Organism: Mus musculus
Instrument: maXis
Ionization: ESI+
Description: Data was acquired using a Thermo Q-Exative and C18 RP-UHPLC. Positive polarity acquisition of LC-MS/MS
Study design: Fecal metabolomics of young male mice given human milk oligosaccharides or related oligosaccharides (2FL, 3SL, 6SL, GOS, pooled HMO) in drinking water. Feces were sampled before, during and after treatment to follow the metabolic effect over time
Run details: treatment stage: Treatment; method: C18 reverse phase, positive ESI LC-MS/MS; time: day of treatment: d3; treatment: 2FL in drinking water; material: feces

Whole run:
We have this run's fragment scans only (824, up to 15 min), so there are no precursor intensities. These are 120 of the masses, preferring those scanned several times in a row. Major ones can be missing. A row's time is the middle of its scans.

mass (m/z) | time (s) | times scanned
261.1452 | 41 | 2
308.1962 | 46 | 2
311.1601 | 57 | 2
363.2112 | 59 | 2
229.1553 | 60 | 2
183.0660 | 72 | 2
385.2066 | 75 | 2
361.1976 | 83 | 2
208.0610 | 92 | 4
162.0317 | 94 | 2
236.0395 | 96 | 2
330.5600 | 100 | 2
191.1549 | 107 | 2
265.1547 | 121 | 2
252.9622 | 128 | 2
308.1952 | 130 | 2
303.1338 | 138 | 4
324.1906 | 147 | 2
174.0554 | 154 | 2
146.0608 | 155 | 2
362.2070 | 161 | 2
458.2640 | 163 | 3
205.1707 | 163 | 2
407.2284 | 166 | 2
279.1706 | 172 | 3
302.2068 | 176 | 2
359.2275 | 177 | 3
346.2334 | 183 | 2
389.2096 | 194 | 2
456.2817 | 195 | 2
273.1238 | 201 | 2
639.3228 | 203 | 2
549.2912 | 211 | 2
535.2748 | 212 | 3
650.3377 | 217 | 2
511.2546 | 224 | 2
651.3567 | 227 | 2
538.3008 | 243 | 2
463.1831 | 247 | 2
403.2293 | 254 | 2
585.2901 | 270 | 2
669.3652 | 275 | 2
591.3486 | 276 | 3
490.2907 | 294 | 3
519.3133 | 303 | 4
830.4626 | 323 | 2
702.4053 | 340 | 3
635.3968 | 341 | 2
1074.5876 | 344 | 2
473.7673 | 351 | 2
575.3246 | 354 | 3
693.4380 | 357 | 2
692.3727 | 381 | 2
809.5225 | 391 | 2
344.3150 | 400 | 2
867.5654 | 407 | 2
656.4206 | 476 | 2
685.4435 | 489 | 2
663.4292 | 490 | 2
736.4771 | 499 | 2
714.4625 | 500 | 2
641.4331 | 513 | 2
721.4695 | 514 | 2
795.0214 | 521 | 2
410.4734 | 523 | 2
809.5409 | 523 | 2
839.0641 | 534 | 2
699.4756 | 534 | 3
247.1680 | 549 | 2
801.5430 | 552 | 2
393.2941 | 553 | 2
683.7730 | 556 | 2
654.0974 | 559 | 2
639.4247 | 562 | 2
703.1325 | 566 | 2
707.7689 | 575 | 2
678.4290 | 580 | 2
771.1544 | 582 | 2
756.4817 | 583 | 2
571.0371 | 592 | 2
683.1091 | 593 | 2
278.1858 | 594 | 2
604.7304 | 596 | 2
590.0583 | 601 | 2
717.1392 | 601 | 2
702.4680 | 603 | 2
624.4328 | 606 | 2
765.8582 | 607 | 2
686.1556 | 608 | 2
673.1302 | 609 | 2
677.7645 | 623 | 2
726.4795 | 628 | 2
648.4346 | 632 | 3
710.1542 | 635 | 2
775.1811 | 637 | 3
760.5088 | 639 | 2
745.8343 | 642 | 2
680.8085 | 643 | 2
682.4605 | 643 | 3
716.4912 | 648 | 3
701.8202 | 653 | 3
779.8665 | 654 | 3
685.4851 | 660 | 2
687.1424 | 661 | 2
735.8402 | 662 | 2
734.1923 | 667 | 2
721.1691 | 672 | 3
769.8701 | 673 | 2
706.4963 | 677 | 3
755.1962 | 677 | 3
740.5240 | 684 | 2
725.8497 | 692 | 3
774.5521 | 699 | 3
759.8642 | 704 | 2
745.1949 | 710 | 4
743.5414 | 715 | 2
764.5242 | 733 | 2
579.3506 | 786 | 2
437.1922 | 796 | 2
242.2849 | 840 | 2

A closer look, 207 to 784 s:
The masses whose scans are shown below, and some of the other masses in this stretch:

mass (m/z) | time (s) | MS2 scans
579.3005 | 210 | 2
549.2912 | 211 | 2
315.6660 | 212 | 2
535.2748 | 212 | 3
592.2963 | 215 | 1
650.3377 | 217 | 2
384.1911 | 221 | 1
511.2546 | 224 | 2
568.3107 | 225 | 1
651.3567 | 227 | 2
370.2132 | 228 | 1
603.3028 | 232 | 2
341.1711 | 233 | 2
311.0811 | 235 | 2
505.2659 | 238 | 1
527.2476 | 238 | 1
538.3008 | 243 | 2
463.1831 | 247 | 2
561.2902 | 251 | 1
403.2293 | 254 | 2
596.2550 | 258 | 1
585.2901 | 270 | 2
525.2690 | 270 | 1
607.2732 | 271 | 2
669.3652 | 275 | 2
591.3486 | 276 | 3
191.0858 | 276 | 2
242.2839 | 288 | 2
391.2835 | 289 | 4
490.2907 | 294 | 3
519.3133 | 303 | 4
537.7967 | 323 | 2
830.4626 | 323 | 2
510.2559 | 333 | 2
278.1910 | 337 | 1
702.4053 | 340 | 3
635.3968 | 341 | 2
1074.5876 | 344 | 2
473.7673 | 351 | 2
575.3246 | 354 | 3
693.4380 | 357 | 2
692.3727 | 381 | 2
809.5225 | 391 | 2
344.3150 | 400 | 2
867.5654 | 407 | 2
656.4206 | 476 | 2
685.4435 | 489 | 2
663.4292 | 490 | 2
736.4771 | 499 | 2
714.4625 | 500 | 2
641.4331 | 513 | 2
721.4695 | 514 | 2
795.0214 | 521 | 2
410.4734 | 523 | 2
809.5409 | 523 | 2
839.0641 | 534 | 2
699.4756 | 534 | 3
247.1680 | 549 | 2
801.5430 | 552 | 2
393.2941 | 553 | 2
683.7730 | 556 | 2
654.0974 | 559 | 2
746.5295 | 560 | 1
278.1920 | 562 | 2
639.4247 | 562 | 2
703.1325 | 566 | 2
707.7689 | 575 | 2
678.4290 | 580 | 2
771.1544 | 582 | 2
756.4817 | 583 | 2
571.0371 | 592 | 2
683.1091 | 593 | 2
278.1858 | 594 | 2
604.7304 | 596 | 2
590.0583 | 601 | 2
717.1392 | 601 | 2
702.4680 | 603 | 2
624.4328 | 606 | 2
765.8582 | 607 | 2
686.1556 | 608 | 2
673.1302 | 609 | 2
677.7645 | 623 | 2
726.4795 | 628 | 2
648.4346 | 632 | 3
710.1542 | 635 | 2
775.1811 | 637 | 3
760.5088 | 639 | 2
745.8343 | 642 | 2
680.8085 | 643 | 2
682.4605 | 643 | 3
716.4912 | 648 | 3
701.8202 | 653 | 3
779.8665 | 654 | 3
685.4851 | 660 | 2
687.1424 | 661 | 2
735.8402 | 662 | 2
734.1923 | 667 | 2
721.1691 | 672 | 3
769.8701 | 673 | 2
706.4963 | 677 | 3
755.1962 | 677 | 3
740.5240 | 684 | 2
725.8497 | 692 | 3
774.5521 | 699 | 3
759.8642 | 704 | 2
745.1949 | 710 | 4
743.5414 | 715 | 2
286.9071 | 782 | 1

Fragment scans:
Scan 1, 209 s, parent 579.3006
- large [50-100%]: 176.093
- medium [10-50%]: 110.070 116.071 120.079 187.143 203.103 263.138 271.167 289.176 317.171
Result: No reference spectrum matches. Formula: undetermined. By mass alone: 116.071 C5H10NO2+.

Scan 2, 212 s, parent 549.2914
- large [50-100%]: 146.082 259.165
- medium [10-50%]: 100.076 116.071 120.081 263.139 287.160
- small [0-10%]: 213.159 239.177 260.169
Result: Ion formula probably C27H41N4O8+.
Fragment ions: m/z 100.076 C5H10NO+; m/z 116.071 C5H10NO2+; m/z 120.081 C8H10N+; m/z 146.082 C6H12NO3+; m/z 213.159 C11H21N2O2+; m/z 239.177 C13H23N2O2+; m/z 259.165 C12H23N2O4+; m/z 263.139 C14H19N2O3+; m/z 287.160 C13H23N2O5+

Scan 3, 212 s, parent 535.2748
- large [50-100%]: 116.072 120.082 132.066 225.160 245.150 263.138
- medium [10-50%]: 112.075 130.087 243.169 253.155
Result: Ion C26H39N4O8+, likely [M+H]+ of C26H38N4O8; structure open. Likely class: Polypeptides.
Fragment ions: m/z 112.075 C6H10NO+; m/z 116.072 C5H10NO2+; m/z 120.082 C8H10N+; m/z 130.087 C6H12NO2+; m/z 132.066 C5H10NO3+; m/z 225.160 C12H21N2O2+; m/z 245.150 C11H21N2O4+; m/z 253.155 C13H21N2O3+; m/z 263.138 C14H19N2O3+

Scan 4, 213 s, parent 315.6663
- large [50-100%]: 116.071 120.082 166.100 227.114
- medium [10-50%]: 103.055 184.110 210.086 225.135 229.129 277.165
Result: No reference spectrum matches. Formula: undetermined. By mass alone: 103.055 C8H7+.

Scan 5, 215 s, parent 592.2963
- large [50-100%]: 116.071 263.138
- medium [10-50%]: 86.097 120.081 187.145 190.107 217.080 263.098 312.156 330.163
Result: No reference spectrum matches. Formula: undetermined. By mass alone: 120.081 C8H10N+, 116.071 C5H10NO2+, 86.097 C5H12N+. Commonly read as 120.081 (phenylalanine immonium), 86.097 (leucine or isoleucine immonium), though other structures fit.

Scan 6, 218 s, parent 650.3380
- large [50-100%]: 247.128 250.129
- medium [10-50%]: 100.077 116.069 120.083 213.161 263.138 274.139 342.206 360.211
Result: Ion C31H48N5O10+, likely [M+H]+ of C31H47N5O10; structure open. Likely class: Carboxylic acids and derivatives.
Fragment ions: m/z 100.077 C5H10NO+; m/z 213.161 C11H21N2O2+; m/z 274.139 C11H20N3O5+; m/z 342.206 C21H28NO3+

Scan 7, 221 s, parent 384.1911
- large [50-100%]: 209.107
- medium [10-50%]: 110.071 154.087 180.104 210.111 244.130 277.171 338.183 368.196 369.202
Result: Ion formula probably C21H26N3O4+.

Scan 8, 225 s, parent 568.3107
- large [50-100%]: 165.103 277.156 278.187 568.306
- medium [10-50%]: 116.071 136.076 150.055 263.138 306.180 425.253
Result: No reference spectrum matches. Formula: undetermined. By mass alone: 165.103 C9H13N2O+, 136.076 C8H10NO+, 116.071 C5H10NO2+. Commonly read as 136.076 (tyrosine immonium), though other structures fit.

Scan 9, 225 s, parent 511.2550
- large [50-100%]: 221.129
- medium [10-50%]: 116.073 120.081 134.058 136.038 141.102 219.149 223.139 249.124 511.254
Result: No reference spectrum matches. Formula: undetermined. By mass alone: 141.102 C7H13N2O+, 120.081 C8H10N+. Commonly read as 120.081 (phenylalanine immonium), though other structures fit.

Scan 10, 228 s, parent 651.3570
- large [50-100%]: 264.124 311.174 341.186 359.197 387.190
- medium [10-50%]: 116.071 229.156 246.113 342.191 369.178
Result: Ion formula probably C32H51N4O10+. A better scan would help confirm this.
Fragment ions: m/z 116.071 C5H10NO2+; m/z 229.156 C11H21N2O3+; m/z 246.113 C14H16NO3+; m/z 264.124 C14H18NO4+; m/z 311.174 C16H25NO5+•; m/z 341.186 C20H25N2O3+; m/z 359.197 C20H27N2O4+; m/z 387.190 C21H27N2O5+
Chance of each structure for C32H50N4O10 [M+H]+: 0.10 CC(C)CC(NC(=O)C(Cc1ccccc1)NCC(=O)C(O)C(O)C(O)CO)C(=O)NC(CC(C)C)C(=O)N1CCCC1C(=O)O (in silico); 0.90 something else

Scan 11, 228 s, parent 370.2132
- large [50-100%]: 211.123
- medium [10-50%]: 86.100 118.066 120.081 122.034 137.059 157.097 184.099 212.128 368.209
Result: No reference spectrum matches. Formula candidates: C21H28N3O3+ 0.12. By mass alone: 122.034 C5H4N3O+, 120.081 C8H10N+. Commonly read as 120.081 (phenylalanine immonium), though other structures fit.

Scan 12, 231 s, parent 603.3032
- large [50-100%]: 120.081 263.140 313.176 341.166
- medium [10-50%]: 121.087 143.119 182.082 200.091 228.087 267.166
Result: Ion C30H43N4O9+, likely [M+H]+ of C30H42N4O9; structure open. A better scan would help confirm this.
Fragment ions: m/z 120.081 C8H10N+; m/z 143.119 C7H15N2O+; m/z 182.082 C9H12NO3+; m/z 200.091 C7H12N4O3+•; m/z 228.087 C10H14NO5+; m/z 263.140 C14H19N2O3+; m/z 267.166 C9H23N4O5+; m/z 313.176 C15H25N2O5+; m/z 341.166 C11H25N4O8+

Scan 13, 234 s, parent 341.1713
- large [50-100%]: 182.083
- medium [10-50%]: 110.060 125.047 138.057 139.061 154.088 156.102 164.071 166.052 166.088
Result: Composition C16H25N2O6+; not identified further. A better scan would help confirm this.

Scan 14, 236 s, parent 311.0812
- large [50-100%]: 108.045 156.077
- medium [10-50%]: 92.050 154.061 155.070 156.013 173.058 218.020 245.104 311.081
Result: Likely Sulfadimethoxine, COc1cc(NS(=O)(=O)c2ccc(N)cc2)nc(OC)n1 (C12H14N4O4S, [M+H]+). Likely class: Benzene and substituted derivatives.
Fragment ions: m/z 92.050 C6H6N+; m/z 108.045 C6H6NO+; m/z 154.061 C6H8N3O2+; m/z 155.070 C8H11O3+; m/z 156.013 C6H6NO2S+; m/z 156.077 C6H10N3O2+; m/z 245.104 C12H13N4O2+; m/z 311.081 C12H15N4O4S+ precursor
Chance of each structure for C12H14N4O4S [M+H]+: 0.75 Sulfadimethoxine, COc1cc(NS(=O)(=O)c2ccc(N)cc2)nc(OC)n1; 0.09 sulphamoprine, COc1cc(OC)nc(NS(=O)(=O)c2ccc(N)cc2)n1; 0.05 Sulfadoxine, COc1ncnc(NS(=O)(=O)c2ccc(N)cc2)c1OC; 0.11 something else

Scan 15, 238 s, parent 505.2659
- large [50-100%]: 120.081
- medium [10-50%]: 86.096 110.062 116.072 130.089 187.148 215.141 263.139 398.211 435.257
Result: Ion formula probably C25H37N4O7+.
Fragment ions: m/z 86.096 C5H12N+; m/z 116.072 C5H10NO2+; m/z 120.081 C8H10N+; m/z 187.148 C14H19+; m/z 215.141 C13H17N3+•; m/z 263.139 C14H19N2O3+

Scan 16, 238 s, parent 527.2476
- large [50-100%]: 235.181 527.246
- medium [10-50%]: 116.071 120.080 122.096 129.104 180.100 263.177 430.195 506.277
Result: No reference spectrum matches. Formula: undetermined. By mass alone: 120.080 C8H10N+, 116.071 C5H10NO2+. Commonly read as 120.080 (phenylalanine immonium), though other structures fit.

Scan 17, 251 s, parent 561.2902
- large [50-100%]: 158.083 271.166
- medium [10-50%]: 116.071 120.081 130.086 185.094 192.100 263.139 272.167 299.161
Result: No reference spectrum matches. Formula: undetermined. By mass alone: 120.081 C8H10N+, 116.071 C5H10NO2+. Commonly read as 120.081 (phenylalanine immonium), though other structures fit.

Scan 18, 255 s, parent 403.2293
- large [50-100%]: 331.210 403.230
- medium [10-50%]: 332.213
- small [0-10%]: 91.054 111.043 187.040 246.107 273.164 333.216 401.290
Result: Ion C18H36NaO8+, likely [M+Na]+ of C18H36O8; structure open. A better scan would help confirm this.
Fragment ions: m/z 331.210 C15H32NaO6+; m/z 403.230 C18H36NaO8+ precursor
Chance of each structure for C18H36O8 [M+Na]+: 0.23 CC(O)COC(C)COC(C)COC(C)COC(C)COCCC(=O)O; 0.09 CCC(C)COCCOCCOCCOCCOCCOCCC(=O)O; 0.68 something else

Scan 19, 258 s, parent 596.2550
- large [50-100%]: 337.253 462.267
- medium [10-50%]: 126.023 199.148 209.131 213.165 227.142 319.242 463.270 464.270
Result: [M+H]+ of C26H45NO10S2; a weak lead is 3-Sulfocholyltaurine, CC(CCC(=O)NCCS(=O)(=O)O)C1CCC2C3C(O)CC4CC(OS(=O)(=O)O)CCC4(C)C3CC(O)C12C or something close to it. Likely class: Steroids and steroid derivatives.
Fragment ions: m/z 126.023 C2H8NO3S+; m/z 199.148 C15H19+; m/z 213.165 C16H21+; m/z 319.242 C24H31+; m/z 337.253 C24H33O+
Chance of each structure for C26H45NO10S2 [M+H]+: 0.40 3-Sulfocholyltaurine, CC(CCC(=O)NCCS(=O)(=O)O)C1CCC2C3C(O)CC4CC(OS(=O)(=O)O)CCC4(C)C3CC(O)C12C; 0.13 CC(CCC(=O)NCCS(=O)(=O)O)C1CCC2C3C(OS(=O)(=O)O)CC4CC(O)CCC4(C)C3CC(O)C12C; 0.06 CC(CCC(=O)NCCS(=O)(=O)O)C1CCC2C3C(OS(=O)(=O)O)C(O)C4CC(O)CCC4(C)C3CCC12C; 0.41 something else

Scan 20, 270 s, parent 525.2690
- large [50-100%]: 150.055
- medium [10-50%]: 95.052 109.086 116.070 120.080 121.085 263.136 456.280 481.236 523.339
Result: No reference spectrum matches. Formula: undetermined. By mass alone: 116.070 C5H10NO2+.

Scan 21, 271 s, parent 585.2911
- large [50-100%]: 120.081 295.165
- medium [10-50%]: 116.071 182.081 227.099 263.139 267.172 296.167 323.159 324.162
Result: Ion C30H41N4O8+, likely [M+H]+ of C30H40N4O8; structure open.
Fragment ions: m/z 116.071 C5H10NO2+; m/z 120.081 C8H10N+; m/z 182.081 C9H12NO3+; m/z 227.099 C5H15N4O6+; m/z 263.139 C14H19N2O3+; m/z 267.172 C14H23N2O3+; m/z 295.165 C15H23N2O4+

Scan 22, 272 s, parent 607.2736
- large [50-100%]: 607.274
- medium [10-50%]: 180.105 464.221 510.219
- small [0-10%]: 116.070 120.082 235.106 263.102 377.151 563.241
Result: Elutes with scan 21, and together they fit one molecule, C30H40N4O8, as [M+H]+ there and [M+Na]+ here. So this ion is probably C30H40N4NaO8+.
Fragment ions: m/z 116.070 C5H10NO2+; m/z 235.106 C10H16N2NaO3+; m/z 263.102 C13H15N2O4+; m/z 377.151 C22H21N2O4+; m/z 607.274 C30H40N4NaO8+ precursor

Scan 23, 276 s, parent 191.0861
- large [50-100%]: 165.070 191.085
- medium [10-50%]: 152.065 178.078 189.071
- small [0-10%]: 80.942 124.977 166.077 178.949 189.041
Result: Ion formula probably C15H11+.

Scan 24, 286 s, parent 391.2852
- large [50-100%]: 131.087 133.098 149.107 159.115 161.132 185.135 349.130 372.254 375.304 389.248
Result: Composition C24H39O4+; not identified further. A better scan would help confirm this.

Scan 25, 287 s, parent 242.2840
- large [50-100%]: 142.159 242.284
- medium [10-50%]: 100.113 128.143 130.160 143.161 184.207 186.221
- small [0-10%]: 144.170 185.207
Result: Composition C16H36N+; not identified further. Likely class: Organonitrogen compounds. A better scan would help confirm this.
Fragment ions: m/z 128.143 C8H18N+; m/z 130.160 C8H20N+; m/z 142.159 C9H20N+; m/z 184.207 C12H26N+; m/z 186.221 C12H28N+; m/z 242.284 C16H36N+ precursor

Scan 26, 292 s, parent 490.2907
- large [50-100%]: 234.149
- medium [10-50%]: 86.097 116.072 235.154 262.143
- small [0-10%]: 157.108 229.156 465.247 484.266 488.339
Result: Ion formula probably C26H40N3O6+. A better scan would help confirm this.
Fragment ions: m/z 86.097 C5H12N+; m/z 116.072 C5H10NO2+; m/z 229.156 C11H21N2O3+; m/z 234.149 C14H20NO2+

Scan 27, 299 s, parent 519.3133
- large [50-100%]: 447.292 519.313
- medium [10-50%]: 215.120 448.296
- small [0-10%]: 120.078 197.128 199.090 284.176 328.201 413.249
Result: Ion C24H48NaO10+, likely [M+Na]+ of C24H48O10; structure open. Likely class: Carboxylic acids and derivatives. A better scan would help confirm this.
Fragment ions: m/z 447.292 C21H44NaO8+; m/z 519.313 C24H48NaO10+ precursor
Chance of each structure for C24H48O10 [M+Na]+: 0.16 CC(O)COC(C)COC(C)COC(C)COC(C)COC(C)COC(C)COCCC(=O)O; 0.03 CC(O)COC(C)COC(C)COC(C)COC(C)COC(C)COC(C)COC(C)C(=O)O (in silico); 0.81 something else

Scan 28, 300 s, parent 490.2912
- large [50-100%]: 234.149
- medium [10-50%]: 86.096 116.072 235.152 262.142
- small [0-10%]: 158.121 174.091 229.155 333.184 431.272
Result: Ion formula probably C26H40N3O6+. A better scan would help confirm this.
Fragment ions: m/z 86.096 C5H12N+; m/z 116.072 C5H10NO2+; m/z 174.091 C11H12NO+; m/z 229.155 C11H21N2O3+; m/z 234.149 C14H20NO2+; m/z 333.184 C23H25O2+

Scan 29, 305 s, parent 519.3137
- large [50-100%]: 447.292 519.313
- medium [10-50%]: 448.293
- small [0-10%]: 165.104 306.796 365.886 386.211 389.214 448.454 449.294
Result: Ion C24H48NaO10+, likely [M+Na]+ of C24H48O10; structure open. Likely class: Carboxylic acids and derivatives. A better scan would help confirm this.
Fragment ions: m/z 389.214 C17H34NaO8+; m/z 447.292 C21H44NaO8+; m/z 519.313 C24H48NaO10+ precursor
Chance of each structure for C24H48O10 [M+Na]+: 0.16 CC(O)COC(C)COC(C)COC(C)COC(C)COC(C)COC(C)COCCC(=O)O; 0.03 CC(O)COC(C)COC(C)COC(C)COC(C)COC(C)COC(C)COC(C)C(=O)O (in silico); 0.81 something else

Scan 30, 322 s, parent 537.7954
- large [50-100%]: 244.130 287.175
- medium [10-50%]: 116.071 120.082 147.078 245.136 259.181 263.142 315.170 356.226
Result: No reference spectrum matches. Formula: undetermined. By mass alone: 116.071 C5H10NO2+.

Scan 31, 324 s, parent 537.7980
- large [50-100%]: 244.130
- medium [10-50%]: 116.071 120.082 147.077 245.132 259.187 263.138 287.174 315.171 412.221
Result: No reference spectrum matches. Formula: undetermined. By mass alone: 147.077 C5H11N2O3+, 120.082 C8H10N+, 116.071 C5H10NO2+. Commonly read as 120.082 (phenylalanine immonium), though other structures fit.

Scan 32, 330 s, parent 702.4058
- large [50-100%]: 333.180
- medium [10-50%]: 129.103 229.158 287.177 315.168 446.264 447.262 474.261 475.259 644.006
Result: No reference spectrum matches. Formula: undetermined. By mass alone: 129.103 C6H13N2O+.

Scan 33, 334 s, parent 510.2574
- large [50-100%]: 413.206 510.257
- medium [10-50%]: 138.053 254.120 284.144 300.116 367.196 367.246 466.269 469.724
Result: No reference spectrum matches. Formula: undetermined. Precursor loses CO2 to 466.269.

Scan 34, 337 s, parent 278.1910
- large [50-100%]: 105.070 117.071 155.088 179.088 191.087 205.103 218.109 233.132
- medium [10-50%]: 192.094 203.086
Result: Composition C20H24N+; not identified further. A better scan would help confirm this.

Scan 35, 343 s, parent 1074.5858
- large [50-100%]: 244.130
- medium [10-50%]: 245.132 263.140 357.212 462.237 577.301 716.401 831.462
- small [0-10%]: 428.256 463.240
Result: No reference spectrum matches. Formula: undetermined.

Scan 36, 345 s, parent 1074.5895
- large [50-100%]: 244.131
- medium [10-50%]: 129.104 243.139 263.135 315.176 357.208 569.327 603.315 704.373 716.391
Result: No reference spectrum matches. Formula: undetermined.

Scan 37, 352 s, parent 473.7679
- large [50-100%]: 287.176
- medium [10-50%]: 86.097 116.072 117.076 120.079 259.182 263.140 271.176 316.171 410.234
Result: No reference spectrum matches. Formula: undetermined. By mass alone: 86.097 C5H12N+. Commonly read as 86.097 (leucine or isoleucine immonium), though other structures fit.

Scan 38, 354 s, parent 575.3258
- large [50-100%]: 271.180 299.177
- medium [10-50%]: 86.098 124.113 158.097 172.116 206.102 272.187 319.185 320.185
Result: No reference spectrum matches. Formula: undetermined. By mass alone: 158.097 C11H12N+, 124.113 C8H14N+.

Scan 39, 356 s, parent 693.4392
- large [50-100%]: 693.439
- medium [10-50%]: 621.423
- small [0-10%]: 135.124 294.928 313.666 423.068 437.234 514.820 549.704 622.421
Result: Ion formula probably C33H66NaO13+. Another ion of the same compound would help confirm this.

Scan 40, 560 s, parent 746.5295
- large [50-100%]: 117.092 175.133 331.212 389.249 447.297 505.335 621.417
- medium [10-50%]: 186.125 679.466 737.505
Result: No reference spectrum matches. Formula: undetermined. By mass alone: 117.092 C6H13O2+.

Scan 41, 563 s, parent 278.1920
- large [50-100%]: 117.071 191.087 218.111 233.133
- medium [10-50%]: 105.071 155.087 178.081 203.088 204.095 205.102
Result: Composition C20H24N+; not identified further. A better scan would help confirm this.

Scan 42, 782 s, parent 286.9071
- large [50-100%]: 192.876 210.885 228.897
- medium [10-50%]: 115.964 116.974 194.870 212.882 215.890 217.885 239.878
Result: Reads as inorganic or metal-containing ion.

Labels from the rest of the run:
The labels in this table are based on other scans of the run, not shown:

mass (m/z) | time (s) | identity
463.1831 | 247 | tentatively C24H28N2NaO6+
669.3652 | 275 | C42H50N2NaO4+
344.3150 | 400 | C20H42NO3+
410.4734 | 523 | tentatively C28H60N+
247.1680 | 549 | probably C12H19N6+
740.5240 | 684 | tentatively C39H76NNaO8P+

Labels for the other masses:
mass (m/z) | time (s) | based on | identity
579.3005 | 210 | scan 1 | unlabelled
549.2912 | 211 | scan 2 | tentatively C27H41N4O8+
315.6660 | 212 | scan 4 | unlabelled
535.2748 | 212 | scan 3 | probably C26H38N4O8 [M+H]+
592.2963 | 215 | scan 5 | unlabelled
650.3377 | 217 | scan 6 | probably C31H47N5O10 [M+H]+
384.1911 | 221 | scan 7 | tentatively C21H26N3O4+
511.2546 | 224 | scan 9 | unlabelled
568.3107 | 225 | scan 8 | unlabelled
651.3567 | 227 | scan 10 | tentatively C32H51N4O10+
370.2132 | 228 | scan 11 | unlabelled
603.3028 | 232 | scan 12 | probably C30H42N4O9 [M+H]+
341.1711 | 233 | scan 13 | probably C16H25N2O6+
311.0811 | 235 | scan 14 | likely Sulfadimethoxine, C12H14N4O4S [M+H]+, often an added standard
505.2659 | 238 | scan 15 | tentatively C25H37N4O7+
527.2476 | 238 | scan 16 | unlabelled
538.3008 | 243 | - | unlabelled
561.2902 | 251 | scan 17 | unlabelled
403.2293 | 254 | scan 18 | probably C18H36O8 [M+Na]+
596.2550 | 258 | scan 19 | tentatively 3-Sulfocholyltaurine or an isomer, C26H45NO10S2 [M+H]+
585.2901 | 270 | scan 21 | probably C30H40N4O8 [M+H]+
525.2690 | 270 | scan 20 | unlabelled
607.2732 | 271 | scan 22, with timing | probably [M+Na]+ of the molecule that gives 585.2901 (C30H40N4O8)
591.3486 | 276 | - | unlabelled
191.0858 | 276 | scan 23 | tentatively C15H11+
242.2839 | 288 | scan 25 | probably C16H36N+
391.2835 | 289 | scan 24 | probably C24H39O4+
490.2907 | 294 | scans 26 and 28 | tentatively C26H40N3O6+
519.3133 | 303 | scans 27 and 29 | probably C24H48O10 [M+Na]+
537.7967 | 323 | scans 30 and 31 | unlabelled
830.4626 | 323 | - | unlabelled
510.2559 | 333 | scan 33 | unlabelled
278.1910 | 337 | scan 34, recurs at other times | probably C20H24N+ (perhaps background, or a peak's tail)
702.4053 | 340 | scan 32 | unlabelled
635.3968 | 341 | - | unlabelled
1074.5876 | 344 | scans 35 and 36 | unlabelled
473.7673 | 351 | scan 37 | unlabelled
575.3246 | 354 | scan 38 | unlabelled
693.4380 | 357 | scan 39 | tentatively C33H66NaO13+
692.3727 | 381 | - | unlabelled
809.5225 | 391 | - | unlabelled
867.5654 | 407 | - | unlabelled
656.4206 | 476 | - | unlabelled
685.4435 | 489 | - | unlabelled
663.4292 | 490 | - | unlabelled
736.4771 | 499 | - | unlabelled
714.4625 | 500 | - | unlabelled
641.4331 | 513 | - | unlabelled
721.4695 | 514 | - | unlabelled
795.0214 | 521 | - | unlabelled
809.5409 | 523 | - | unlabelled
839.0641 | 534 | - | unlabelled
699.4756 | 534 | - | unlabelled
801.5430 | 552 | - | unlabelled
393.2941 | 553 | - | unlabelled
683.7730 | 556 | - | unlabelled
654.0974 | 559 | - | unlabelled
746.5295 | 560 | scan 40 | unlabelled
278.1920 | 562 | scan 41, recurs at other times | probably C20H24N+ (perhaps background, or a peak's tail)
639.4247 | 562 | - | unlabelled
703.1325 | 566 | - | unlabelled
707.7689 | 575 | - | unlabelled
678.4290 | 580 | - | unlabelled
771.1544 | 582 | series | likely a PEG-type polymer or detergent, in a series with steps of C2H4O
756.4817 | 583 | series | likely a PEG-type polymer or detergent, in a series with steps of C2H4O
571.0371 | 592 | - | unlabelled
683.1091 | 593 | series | likely a PEG-type polymer or detergent, in a series with steps of C2H4O
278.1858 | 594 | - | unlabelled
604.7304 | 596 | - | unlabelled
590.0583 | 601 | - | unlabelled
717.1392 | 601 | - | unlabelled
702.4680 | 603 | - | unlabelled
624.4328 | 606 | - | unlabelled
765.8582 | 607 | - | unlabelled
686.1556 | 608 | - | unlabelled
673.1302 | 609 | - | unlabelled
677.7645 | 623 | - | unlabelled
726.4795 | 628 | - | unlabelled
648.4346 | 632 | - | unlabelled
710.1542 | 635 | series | likely a PEG-type polymer or detergent, in a series with steps of C2H4O
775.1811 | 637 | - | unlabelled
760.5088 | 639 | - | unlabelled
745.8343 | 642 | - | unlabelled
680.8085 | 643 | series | likely a PEG-type polymer or detergent, in a series with steps of C2H4O
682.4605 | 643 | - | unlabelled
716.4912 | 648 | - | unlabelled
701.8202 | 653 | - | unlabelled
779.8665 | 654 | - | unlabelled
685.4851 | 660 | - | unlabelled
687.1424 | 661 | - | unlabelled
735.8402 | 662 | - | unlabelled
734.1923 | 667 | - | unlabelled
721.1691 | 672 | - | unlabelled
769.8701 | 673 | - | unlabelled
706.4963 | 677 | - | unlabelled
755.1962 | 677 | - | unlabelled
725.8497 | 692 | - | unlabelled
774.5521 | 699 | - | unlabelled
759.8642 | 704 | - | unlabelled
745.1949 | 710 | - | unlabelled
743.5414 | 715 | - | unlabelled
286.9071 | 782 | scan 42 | probably an inorganic or metal-containing ion

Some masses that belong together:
- At 270 s, 2 masses probably come from one molecule, C30H40N4O8: 585.2901 [M+H]+ and 607.2732 [M+Na]+.